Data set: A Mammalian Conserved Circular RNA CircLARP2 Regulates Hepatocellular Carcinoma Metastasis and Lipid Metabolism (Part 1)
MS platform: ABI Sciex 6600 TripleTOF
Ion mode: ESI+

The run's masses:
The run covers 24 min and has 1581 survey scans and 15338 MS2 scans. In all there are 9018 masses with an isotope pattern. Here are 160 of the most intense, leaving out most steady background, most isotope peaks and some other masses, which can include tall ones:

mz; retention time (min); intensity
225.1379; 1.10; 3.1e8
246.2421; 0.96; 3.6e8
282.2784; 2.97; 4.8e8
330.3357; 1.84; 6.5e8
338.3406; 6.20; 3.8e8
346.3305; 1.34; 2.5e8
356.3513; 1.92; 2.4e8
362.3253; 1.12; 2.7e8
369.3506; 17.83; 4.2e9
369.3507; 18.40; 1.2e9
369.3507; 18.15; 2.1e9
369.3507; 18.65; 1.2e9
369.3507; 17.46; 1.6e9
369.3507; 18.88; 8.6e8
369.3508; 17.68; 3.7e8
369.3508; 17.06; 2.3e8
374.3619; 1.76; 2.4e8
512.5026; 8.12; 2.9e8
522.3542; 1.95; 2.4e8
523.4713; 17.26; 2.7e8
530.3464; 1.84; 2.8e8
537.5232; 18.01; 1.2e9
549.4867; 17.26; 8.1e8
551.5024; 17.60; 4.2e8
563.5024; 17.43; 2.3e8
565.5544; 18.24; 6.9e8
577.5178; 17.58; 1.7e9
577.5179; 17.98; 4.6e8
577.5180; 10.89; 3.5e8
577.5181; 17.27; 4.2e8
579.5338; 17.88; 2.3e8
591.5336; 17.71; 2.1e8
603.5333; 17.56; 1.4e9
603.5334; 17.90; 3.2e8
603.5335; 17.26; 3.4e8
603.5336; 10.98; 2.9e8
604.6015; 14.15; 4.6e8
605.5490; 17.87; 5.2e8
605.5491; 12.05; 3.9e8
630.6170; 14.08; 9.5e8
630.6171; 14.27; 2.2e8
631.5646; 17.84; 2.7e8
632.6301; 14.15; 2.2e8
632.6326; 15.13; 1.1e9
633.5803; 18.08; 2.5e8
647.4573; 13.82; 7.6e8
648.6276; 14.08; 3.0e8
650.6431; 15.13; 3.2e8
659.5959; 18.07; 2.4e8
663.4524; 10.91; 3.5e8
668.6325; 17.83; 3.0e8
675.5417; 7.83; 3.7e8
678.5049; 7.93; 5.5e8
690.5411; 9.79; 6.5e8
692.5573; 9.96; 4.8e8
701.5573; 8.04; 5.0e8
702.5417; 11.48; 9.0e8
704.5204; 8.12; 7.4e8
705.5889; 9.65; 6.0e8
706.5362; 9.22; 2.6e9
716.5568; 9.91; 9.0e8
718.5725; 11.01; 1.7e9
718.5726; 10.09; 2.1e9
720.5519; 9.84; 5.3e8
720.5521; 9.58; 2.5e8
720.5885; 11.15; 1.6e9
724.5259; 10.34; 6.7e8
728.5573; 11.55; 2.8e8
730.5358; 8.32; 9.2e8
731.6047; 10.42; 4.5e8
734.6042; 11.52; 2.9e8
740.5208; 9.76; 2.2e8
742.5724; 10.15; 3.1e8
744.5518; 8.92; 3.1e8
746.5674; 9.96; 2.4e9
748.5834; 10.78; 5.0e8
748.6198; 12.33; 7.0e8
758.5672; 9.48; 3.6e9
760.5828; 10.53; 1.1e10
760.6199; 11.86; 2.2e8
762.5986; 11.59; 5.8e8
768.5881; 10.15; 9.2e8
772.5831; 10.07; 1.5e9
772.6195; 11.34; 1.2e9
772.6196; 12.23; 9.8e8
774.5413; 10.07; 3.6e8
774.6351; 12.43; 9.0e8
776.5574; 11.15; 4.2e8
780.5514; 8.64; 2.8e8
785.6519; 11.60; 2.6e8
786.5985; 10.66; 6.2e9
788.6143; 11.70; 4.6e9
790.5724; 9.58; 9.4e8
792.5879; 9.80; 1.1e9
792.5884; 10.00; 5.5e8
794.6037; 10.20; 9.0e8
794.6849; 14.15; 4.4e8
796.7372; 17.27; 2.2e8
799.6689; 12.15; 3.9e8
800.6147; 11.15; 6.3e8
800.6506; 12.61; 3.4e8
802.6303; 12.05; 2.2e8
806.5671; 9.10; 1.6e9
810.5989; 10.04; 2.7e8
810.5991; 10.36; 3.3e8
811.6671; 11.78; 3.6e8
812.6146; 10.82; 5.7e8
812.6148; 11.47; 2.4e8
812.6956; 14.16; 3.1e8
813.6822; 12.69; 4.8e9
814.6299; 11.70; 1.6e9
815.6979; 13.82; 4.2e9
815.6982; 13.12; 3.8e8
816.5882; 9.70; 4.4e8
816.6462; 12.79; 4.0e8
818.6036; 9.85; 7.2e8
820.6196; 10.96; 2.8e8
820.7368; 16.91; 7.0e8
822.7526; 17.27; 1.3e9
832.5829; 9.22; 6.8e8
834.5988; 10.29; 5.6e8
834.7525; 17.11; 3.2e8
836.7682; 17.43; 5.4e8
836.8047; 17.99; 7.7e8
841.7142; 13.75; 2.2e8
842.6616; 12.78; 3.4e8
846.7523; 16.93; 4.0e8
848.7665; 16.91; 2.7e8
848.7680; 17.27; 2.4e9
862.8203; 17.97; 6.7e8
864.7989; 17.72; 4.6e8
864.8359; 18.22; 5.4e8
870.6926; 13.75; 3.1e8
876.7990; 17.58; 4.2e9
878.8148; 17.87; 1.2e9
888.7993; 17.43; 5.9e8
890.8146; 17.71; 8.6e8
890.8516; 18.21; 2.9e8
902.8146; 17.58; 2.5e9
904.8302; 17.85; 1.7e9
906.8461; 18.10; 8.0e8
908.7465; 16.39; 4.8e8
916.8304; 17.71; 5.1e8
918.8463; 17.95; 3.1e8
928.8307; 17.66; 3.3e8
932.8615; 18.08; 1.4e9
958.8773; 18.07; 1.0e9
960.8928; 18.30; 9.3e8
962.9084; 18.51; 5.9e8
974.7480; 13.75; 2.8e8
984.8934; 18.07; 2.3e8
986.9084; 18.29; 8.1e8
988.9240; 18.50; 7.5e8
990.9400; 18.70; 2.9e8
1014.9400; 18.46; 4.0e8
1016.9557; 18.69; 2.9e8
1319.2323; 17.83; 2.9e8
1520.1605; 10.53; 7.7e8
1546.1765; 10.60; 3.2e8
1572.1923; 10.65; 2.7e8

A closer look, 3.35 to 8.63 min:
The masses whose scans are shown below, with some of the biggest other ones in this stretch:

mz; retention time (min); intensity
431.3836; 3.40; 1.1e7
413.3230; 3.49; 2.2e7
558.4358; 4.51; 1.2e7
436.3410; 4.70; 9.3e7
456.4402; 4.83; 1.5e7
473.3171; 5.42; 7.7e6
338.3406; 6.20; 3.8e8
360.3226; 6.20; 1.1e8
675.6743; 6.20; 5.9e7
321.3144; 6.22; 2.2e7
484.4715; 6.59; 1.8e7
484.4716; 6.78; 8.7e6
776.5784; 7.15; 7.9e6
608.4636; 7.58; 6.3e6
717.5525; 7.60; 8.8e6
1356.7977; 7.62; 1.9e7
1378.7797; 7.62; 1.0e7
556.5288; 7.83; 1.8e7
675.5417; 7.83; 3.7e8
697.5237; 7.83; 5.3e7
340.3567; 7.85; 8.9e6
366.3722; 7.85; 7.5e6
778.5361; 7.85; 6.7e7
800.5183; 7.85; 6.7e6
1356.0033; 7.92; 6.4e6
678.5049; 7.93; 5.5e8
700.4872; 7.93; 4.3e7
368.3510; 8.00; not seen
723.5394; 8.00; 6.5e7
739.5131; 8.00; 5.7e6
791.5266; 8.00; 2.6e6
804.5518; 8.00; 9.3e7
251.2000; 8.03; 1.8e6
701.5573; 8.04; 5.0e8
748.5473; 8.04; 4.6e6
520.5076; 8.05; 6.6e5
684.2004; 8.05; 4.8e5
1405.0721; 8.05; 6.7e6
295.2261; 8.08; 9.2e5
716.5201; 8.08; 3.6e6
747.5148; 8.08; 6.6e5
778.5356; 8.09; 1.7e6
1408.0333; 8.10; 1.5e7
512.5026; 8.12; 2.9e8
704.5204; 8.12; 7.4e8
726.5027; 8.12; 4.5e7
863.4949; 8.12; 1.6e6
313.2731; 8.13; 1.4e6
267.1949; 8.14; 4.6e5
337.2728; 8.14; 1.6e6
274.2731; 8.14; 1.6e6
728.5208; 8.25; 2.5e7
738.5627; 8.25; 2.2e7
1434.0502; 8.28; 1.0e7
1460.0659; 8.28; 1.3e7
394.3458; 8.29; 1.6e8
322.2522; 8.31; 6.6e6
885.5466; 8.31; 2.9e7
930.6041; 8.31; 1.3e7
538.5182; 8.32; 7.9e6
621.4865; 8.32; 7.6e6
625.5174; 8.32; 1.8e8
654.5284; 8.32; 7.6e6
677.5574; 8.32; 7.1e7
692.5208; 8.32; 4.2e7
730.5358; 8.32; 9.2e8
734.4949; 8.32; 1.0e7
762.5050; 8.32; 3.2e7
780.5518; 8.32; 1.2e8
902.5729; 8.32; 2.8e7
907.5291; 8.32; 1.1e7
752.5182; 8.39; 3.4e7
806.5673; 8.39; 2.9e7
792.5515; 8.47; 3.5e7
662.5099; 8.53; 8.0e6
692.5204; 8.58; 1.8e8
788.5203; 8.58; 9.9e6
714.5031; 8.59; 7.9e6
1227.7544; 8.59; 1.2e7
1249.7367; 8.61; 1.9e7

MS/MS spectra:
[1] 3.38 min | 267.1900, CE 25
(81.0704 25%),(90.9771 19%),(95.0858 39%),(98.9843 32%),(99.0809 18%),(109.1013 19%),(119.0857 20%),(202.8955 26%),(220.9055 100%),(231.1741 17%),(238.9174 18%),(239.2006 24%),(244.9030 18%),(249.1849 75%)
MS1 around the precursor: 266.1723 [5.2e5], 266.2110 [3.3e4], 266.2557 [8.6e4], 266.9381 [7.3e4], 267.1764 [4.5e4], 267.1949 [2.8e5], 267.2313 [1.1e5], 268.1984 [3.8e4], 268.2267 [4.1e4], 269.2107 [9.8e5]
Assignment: Fragments with one fitting formula: 119.0857 C9H11+, 109.1013 C8H13+, 95.0858 C7H11+, 81.0704 C6H9+. No confident formula. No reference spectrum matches.

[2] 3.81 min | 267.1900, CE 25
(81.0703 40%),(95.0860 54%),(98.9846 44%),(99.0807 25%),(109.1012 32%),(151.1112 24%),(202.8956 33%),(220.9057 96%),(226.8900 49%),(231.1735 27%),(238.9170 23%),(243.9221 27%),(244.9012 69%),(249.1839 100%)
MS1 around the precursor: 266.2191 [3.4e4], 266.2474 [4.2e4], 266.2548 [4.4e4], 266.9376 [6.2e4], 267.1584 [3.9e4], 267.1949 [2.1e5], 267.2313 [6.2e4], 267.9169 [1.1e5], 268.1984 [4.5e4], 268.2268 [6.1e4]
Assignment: Fragments with one fitting formula: 109.1012 C8H13+, 95.0860 C7H11+, 81.0703 C6H9+. No confident formula. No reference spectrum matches.

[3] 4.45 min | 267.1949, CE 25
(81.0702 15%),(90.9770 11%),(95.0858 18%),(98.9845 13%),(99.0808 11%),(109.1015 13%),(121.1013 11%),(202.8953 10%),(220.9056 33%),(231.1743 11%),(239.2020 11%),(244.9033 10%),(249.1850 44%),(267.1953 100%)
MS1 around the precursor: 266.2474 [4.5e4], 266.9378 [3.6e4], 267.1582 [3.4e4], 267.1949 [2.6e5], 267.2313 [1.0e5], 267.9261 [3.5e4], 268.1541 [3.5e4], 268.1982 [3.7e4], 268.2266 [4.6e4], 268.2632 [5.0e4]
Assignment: Composition C16H27O3+; not identified further.

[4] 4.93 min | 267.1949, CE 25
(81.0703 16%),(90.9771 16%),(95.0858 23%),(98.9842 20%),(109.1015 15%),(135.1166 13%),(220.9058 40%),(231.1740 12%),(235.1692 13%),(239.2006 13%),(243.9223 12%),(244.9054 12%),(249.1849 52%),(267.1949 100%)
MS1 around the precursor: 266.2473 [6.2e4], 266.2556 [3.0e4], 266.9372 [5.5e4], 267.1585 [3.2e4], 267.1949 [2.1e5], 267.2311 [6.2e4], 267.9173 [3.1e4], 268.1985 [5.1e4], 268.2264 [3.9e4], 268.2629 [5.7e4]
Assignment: Composition C16H27O3+; not identified further.

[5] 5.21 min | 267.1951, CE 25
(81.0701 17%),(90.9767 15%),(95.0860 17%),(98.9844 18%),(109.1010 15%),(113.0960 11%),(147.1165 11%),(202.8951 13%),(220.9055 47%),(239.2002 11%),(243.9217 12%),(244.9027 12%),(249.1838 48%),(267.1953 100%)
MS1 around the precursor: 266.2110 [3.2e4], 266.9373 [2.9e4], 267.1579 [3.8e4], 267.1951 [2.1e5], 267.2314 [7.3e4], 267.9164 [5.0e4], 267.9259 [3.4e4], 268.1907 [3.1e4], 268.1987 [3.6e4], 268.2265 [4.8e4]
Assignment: Precursor loses CO to 239.2002. Composition C16H27O3+; not identified further.

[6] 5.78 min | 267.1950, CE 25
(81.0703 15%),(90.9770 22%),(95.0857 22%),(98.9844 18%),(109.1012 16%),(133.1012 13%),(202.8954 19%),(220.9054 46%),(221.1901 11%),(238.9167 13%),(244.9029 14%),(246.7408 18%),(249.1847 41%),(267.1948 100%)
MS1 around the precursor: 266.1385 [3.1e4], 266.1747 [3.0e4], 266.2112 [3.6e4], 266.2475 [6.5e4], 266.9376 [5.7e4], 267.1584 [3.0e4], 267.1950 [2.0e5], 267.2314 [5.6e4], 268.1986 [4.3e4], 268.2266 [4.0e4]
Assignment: Precursor loses H2O to 249.1847, CH2O2 to 221.1901. Composition C16H27O3+; not identified further.

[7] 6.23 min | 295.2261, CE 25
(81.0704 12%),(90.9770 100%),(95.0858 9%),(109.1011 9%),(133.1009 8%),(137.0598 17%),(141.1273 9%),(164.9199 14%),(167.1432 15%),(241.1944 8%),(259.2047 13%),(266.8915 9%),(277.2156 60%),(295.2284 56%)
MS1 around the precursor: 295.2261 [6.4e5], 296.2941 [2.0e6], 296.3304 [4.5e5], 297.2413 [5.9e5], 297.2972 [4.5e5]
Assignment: Precursor loses H2O to 277.2156, 2 H2O to 259.2047. Likely formula C18H30O3 ([M+H]+, ion C18H31O3+).

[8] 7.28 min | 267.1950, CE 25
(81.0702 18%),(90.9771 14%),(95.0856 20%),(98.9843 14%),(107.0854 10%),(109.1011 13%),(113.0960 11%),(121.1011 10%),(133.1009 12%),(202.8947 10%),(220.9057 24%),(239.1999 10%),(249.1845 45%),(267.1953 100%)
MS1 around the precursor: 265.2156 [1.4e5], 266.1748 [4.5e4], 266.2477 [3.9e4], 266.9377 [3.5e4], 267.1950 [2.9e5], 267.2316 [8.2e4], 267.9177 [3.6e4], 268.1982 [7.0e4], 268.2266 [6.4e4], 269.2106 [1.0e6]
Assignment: Composition C16H27O3+; not identified further.

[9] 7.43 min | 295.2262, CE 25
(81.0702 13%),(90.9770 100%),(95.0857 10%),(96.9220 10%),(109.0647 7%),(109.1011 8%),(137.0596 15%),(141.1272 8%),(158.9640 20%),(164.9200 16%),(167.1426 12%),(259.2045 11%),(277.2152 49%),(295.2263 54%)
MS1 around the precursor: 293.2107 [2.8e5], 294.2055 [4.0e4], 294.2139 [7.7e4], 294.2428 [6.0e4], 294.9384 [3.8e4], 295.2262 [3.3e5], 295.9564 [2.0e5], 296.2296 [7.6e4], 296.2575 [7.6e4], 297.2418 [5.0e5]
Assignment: Likely formula C18H30O3 ([M+H]+, ion C18H31O3+).

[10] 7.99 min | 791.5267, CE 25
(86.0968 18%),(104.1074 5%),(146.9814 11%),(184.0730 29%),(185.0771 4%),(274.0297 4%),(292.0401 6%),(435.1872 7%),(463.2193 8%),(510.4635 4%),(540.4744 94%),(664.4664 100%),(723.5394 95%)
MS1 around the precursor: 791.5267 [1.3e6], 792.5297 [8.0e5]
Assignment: Fragments with one fitting formula: 104.1074 C5H14NO+, 86.0968 C5H12N+. No confident formula. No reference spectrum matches.

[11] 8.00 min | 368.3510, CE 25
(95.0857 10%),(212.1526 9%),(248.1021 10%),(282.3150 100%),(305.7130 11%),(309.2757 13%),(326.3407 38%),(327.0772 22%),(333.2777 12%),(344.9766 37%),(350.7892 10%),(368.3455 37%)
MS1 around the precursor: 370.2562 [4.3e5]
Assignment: Precursor loses C2H2O to 326.3407. Ion formula probably C23H46NO2+.

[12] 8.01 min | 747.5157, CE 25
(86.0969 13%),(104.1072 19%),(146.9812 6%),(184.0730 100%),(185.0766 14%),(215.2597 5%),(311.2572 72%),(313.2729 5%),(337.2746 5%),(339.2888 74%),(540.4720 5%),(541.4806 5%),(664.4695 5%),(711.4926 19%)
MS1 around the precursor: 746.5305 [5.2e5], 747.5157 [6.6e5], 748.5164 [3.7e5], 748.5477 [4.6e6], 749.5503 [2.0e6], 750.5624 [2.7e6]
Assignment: Fragments with one fitting formula: 104.1072 C5H14NO+, 86.0969 C5H12N+. No confident formula. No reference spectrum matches.

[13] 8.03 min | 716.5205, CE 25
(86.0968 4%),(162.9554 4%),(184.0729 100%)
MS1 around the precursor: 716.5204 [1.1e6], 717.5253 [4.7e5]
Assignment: Composition C39H75NO8P+; not identified further. Class: Glycerophospholipids.

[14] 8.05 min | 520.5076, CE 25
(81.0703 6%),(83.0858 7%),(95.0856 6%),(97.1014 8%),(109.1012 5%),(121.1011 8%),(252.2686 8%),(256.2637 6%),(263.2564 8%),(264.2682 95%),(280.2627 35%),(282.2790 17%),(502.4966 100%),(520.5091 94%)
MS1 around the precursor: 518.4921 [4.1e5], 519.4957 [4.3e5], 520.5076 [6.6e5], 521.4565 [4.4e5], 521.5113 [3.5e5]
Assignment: Cer 18:1;O2/16:0, C34H67NO3, [M+H-H2O]+; ceramide by its class-specific fragments.

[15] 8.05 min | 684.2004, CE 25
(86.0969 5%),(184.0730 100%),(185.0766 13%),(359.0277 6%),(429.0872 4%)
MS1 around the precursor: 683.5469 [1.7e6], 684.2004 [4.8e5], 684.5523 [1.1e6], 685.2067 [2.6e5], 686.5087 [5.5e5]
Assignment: Reads as siloxane background ion. A better scan would help confirm this. The spectrum may be mixed.

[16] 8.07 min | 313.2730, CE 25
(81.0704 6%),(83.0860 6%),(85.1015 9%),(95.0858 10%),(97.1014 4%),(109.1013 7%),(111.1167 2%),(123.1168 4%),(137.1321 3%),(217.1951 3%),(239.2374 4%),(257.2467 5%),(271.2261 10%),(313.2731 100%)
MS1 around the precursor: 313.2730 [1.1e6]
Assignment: Composition C19H37O3+; not identified further. Possibly formed in the source.

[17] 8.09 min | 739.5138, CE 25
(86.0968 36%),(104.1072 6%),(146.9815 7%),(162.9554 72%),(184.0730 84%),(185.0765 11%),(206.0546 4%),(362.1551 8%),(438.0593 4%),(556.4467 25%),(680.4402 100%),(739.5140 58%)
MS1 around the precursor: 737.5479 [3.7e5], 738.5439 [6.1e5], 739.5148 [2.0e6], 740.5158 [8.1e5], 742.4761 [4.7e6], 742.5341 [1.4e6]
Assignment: Lipid SM 34:2;O2 (C39H77N2O6P, [M+K]+); chains and positions are not fixed. This ion alone may not settle the call.

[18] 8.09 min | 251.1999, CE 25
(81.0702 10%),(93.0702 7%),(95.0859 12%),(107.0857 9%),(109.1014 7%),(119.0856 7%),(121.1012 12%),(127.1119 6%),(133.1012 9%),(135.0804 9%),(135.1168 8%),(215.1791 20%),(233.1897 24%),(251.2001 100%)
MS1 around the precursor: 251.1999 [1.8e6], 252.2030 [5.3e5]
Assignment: Composition C16H27O2+; not identified further.

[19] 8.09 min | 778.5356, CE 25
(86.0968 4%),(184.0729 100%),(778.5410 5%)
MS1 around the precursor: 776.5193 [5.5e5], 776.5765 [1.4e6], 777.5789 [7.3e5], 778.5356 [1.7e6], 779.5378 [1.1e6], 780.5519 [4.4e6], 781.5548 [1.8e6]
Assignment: Lipid: PC 36:6 (C44H76NO8P, [M+H]+).

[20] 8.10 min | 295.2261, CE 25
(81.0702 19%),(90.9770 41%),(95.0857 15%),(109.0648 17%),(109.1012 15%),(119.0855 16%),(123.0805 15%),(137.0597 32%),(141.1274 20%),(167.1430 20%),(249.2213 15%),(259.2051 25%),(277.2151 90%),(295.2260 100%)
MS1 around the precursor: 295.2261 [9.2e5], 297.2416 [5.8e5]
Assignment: Precursor loses 2 H2O to 259.2051, CH2O2 to 249.2213. Likely formula C18H30O3 ([M+H]+, ion C18H31O3+).

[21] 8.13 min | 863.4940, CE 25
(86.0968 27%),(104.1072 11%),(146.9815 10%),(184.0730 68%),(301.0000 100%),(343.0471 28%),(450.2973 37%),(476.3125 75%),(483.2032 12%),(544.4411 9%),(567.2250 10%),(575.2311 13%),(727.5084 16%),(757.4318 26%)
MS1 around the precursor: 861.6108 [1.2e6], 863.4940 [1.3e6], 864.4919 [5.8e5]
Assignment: Fragments with one fitting formula: 104.1072 C5H14NO+, 86.0968 C5H12N+. No confident formula. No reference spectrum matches.

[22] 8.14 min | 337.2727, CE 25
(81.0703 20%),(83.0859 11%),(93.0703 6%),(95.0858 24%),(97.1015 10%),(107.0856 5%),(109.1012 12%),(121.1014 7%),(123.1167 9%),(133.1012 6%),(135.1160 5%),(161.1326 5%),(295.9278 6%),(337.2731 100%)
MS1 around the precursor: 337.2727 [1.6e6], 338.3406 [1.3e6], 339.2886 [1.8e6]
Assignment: Likely formula C21H38O4 ([M+H-H2O]+, ion C21H37O3+).

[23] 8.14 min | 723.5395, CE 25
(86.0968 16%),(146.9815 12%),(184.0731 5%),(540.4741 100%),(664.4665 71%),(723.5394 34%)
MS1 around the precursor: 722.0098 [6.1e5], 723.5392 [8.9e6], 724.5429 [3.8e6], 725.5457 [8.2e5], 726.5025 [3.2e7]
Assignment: Elutes with scan 17, and together they fit one molecule, C39H77N2O6P, as [M+K]+ there and [M+Na]+ here. Lipid SM 34:2;O2 (C39H77N2O6P, [M+Na]+); chains and positions are not fixed.

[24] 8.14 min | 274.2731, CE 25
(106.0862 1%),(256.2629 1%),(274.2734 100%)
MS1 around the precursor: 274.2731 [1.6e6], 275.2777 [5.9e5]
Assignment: Precursor loses H2O to 256.2629. Composition C16H36NO2+; not identified further. A better scan would help confirm this.
Structure candidates, most likely first:
  Palmitic acid, CCCCCCCCCCCCCCCC(=O)O as [M+NH4]+, p=0.22
  Lauryldiethanolamine, CCCCCCCCCCCCN(CCO)CCO as [M+H]+, p=0.05
  none of these, p=0.73

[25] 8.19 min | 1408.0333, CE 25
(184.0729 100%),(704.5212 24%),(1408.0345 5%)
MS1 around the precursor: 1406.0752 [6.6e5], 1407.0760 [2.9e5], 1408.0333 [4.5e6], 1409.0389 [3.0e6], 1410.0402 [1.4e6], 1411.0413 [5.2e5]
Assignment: Lipid PC 30:1 (C38H74NO8P, [2M+H]+); chains and positions are not fixed. This ion alone may not settle the call.

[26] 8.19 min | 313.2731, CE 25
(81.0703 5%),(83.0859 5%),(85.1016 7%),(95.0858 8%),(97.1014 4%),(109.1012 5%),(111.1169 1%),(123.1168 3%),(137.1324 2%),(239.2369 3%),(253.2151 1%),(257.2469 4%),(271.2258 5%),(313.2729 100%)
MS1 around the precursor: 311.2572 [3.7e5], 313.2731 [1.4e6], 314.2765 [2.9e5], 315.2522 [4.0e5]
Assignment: Composition C19H37O3+; not identified further. Possibly formed in the source.

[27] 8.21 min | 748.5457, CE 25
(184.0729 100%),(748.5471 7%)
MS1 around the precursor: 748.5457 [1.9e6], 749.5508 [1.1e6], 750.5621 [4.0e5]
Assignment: Likely the lipid PC 32:1;O (C40H78NO9P, [M+H]+).

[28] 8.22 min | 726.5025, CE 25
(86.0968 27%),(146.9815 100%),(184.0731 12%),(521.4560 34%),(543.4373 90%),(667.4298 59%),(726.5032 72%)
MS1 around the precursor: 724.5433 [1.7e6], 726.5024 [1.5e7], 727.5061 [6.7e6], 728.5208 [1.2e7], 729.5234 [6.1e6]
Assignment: Comes out with scan 25, and the two masses fit one molecule, C38H74NO8P, as [2M+H]+ there and [M+Na]+ here. So this ion is probably C38H74NNaO8P+.

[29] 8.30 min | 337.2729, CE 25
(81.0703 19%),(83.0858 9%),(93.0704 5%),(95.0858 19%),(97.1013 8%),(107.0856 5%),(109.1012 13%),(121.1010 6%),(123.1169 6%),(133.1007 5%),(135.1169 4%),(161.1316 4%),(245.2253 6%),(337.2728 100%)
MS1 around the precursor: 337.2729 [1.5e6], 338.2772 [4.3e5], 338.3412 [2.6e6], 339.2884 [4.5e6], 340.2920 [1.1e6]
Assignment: Composition C21H37O3+; not identified further.

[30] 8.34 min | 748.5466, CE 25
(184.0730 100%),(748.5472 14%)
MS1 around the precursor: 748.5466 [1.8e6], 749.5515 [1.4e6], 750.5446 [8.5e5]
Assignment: Likely formula C40H78NO9P ([M+H]+, ion C40H79NO9P+). Class: Glycerophospholipids.

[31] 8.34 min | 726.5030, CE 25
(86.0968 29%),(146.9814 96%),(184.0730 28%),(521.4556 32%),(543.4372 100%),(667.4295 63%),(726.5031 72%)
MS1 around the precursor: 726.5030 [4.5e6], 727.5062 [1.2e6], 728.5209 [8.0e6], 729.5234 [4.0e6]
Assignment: Elutes with scan 25, and together they fit one molecule, C38H74NO8P, as [2M+H]+ there and [M+Na]+ here. The ion is then C38H74NNaO8P+.

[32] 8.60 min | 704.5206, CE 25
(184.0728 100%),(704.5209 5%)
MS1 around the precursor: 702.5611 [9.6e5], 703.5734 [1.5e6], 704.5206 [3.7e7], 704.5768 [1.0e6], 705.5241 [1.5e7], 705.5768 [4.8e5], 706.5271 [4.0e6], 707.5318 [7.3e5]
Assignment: This mass peaks at the same time as that of scan 25, and together they fit one molecule, C38H74NO8P, as [2M+H]+ there and [M+H]+ here. Lipid PC 30:1 (C38H74NO8P, [M+H]+); chains and positions are not fixed.

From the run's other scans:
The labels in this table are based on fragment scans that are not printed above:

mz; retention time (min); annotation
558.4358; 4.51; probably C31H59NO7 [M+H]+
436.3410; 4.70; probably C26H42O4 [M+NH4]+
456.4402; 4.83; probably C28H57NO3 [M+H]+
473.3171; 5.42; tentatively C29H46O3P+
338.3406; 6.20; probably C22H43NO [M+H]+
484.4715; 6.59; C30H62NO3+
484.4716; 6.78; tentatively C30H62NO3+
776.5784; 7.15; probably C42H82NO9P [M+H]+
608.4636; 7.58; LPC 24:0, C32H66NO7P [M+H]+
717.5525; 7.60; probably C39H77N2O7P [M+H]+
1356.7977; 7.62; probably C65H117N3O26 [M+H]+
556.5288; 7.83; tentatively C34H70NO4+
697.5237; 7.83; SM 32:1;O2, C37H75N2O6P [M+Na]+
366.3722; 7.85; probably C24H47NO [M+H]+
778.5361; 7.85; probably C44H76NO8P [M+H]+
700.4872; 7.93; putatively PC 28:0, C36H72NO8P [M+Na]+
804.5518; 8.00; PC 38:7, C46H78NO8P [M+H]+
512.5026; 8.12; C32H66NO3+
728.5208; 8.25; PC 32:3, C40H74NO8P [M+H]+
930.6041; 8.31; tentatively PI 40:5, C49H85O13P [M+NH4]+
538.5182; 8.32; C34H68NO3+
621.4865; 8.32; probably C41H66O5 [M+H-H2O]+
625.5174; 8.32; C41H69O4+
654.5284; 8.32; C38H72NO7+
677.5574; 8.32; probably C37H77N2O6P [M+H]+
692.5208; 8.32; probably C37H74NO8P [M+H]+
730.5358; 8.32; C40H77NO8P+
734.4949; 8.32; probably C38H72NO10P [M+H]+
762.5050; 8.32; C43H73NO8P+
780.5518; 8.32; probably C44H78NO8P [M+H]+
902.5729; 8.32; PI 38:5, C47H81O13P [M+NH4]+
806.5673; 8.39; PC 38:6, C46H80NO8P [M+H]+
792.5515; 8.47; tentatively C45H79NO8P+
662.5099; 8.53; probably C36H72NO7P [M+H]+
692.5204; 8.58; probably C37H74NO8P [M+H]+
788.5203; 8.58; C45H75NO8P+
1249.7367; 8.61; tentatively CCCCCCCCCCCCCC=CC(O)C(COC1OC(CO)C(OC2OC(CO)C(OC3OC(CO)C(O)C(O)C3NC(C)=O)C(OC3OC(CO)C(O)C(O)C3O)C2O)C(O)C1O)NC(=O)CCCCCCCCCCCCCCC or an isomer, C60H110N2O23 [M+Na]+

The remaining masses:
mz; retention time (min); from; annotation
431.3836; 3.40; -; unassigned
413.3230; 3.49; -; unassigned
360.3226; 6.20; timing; probably [M+Na]+ of the molecule that gives 338.3406 (C22H43NO)
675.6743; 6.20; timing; probably [2M+H]+ of the molecule that gives 338.3406 (C22H43NO)
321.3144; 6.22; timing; probably [M+H-NH3]+ of the molecule that gives 338.3406 (C22H43NO)
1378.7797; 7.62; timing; probably [M+Na]+ of the molecule that gives 1356.7977 (C65H117N3O26)
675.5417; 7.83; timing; probably [M+H]+ of the molecule that gives 697.5237 (SM 32:1;O2)
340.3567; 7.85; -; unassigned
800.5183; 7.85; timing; probably [M+Na]+ of the molecule that gives 778.5361 (C44H76NO8P)
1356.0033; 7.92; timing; probably [2M+H]+ of the molecule that gives 700.4872 (putatively PC 28:0)
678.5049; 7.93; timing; probably [M+H]+ of the molecule that gives 700.4872 (putatively PC 28:0)
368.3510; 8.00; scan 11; tentatively C23H46NO2+ (not in the survey scan, so doubtful)
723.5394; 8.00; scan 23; SM 34:2;O2, C39H77N2O6P [M+Na]+
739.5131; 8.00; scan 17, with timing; probably [M+K]+ of the molecule that gives 723.5394 (SM 34:2;O2)
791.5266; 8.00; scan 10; unassigned
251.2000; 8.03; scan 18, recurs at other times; C16H27O2+ (perhaps background, or a peak's tail)
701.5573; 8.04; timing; probably [M+H]+ of the molecule that gives 723.5394 (SM 34:2;O2)
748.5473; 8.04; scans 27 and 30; likely PC 32:1;O, C40H78NO9P [M+H]+
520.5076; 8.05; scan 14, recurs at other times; Cer 18:1;O2/16:0, C34H67NO3 [M+H-H2O]+ (perhaps background, or a peak's tail)
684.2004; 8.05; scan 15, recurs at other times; probably a siloxane background ion (perhaps background, or a peak's tail)
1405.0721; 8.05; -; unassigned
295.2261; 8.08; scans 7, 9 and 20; probably C18H30O3 [M+H]+
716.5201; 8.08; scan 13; C39H75NO8P+
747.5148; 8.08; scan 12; unassigned
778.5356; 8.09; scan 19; PC 36:6, C44H76NO8P [M+H]+
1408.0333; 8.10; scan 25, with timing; probably [2M+H]+ of the molecule that gives 704.5204 (PC 30:1)
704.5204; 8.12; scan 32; PC 30:1, C38H74NO8P [M+H]+
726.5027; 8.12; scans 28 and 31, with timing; probably [M+Na]+ of the molecule that gives 704.5204 (PC 30:1)
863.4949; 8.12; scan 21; unassigned
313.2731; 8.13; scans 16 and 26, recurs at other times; C19H37O3+ (perhaps background, or a peak's tail)
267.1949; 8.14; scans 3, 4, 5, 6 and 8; C16H27O3+
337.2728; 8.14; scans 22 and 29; probably C21H38O4 [M+H-H2O]+
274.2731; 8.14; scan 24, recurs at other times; probably C16H36NO2+ (perhaps background, or a peak's tail)
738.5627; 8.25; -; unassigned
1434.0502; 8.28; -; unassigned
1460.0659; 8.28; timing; probably [2M+H]+ of the molecule that gives 730.5358 (C40H76NO8P)
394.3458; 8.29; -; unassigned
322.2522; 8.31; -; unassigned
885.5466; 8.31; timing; probably [M+H]+ of the molecule that gives 902.5729 (PI 38:5)
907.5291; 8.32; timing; probably [M+Na]+ of the molecule that gives 902.5729 (PI 38:5)
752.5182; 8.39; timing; probably [M+Na]+ of the molecule that gives 730.5358 (C40H76NO8P)
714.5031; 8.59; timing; probably [M+Na]+ of the molecule that gives 692.5204 (C37H74NO8P)
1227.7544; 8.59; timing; probably [M+H]+ of the molecule that gives 1249.7367 (C60H110N2O23)

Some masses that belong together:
- At 6.20 min, 4 masses probably come from one molecule, C22H43NO: 338.3406 [M+H]+, 360.3226 [M+Na]+, 675.6743 [2M+H]+ and 321.3144 [M+H-NH3]+.
- At 7.62 min, 2 masses probably come from one molecule, C65H117N3O26: 1356.7977 [M+H]+ and 1378.7797 [M+Na]+.
- At 7.83 min, 2 masses probably come from one molecule, SM 32:1;O2 (C37H75N2O6P): 697.5237 [M+Na]+ and 675.5417 [M+H]+.
- At 7.85 min, 2 masses probably come from one molecule, C44H76NO8P: 778.5361 [M+H]+ and 800.5183 [M+Na]+.
- At 7.93 min, 3 masses probably come from one molecule, putatively PC 28:0 (C36H72NO8P): 700.4872 [M+Na]+, 678.5049 [M+H]+ and 1356.0033 [2M+H]+.
- At 8.00 min, 3 masses probably come from one molecule, SM 34:2;O2 (C39H77N2O6P): 723.5394 [M+Na]+, 701.5573 [M+H]+ and 739.5131 [M+K]+.
- At 8.12 min, 3 masses probably come from one molecule, PC 30:1 (C38H74NO8P): 704.5204 [M+H]+, 726.5027 [M+Na]+ and 1408.0333 [2M+H]+.
- At 8.32 min, 3 masses probably come from one molecule, PI 38:5 (C47H81O13P): 902.5729 [M+NH4]+, 885.5466 [M+H]+ and 907.5291 [M+Na]+.
- At 8.32 min, 3 masses probably come from one molecule, C40H76NO8P: 730.5358 [M+H]+, 752.5182 [M+Na]+ and 1460.0659 [2M+H]+.
- At 8.58 min, 2 masses probably come from one molecule, C37H74NO8P: 692.5204 [M+H]+ and 714.5031 [M+Na]+.
- At 8.61 min, 2 masses probably come from one molecule, tentatively CCCCCCCCCCCCCC=CC(O)C(COC1OC(CO)C(OC2OC(CO)C(OC3OC(CO)C(O)C(O)C3NC(C)=O)C(OC3OC(CO)C(O)C(O)C3O)C2O)C(O)C1O)NC(=O)CCCCCCCCCCCCCCC or an isomer (C60H110N2O23): 1249.7367 [M+Na]+ and 1227.7544 [M+H]+.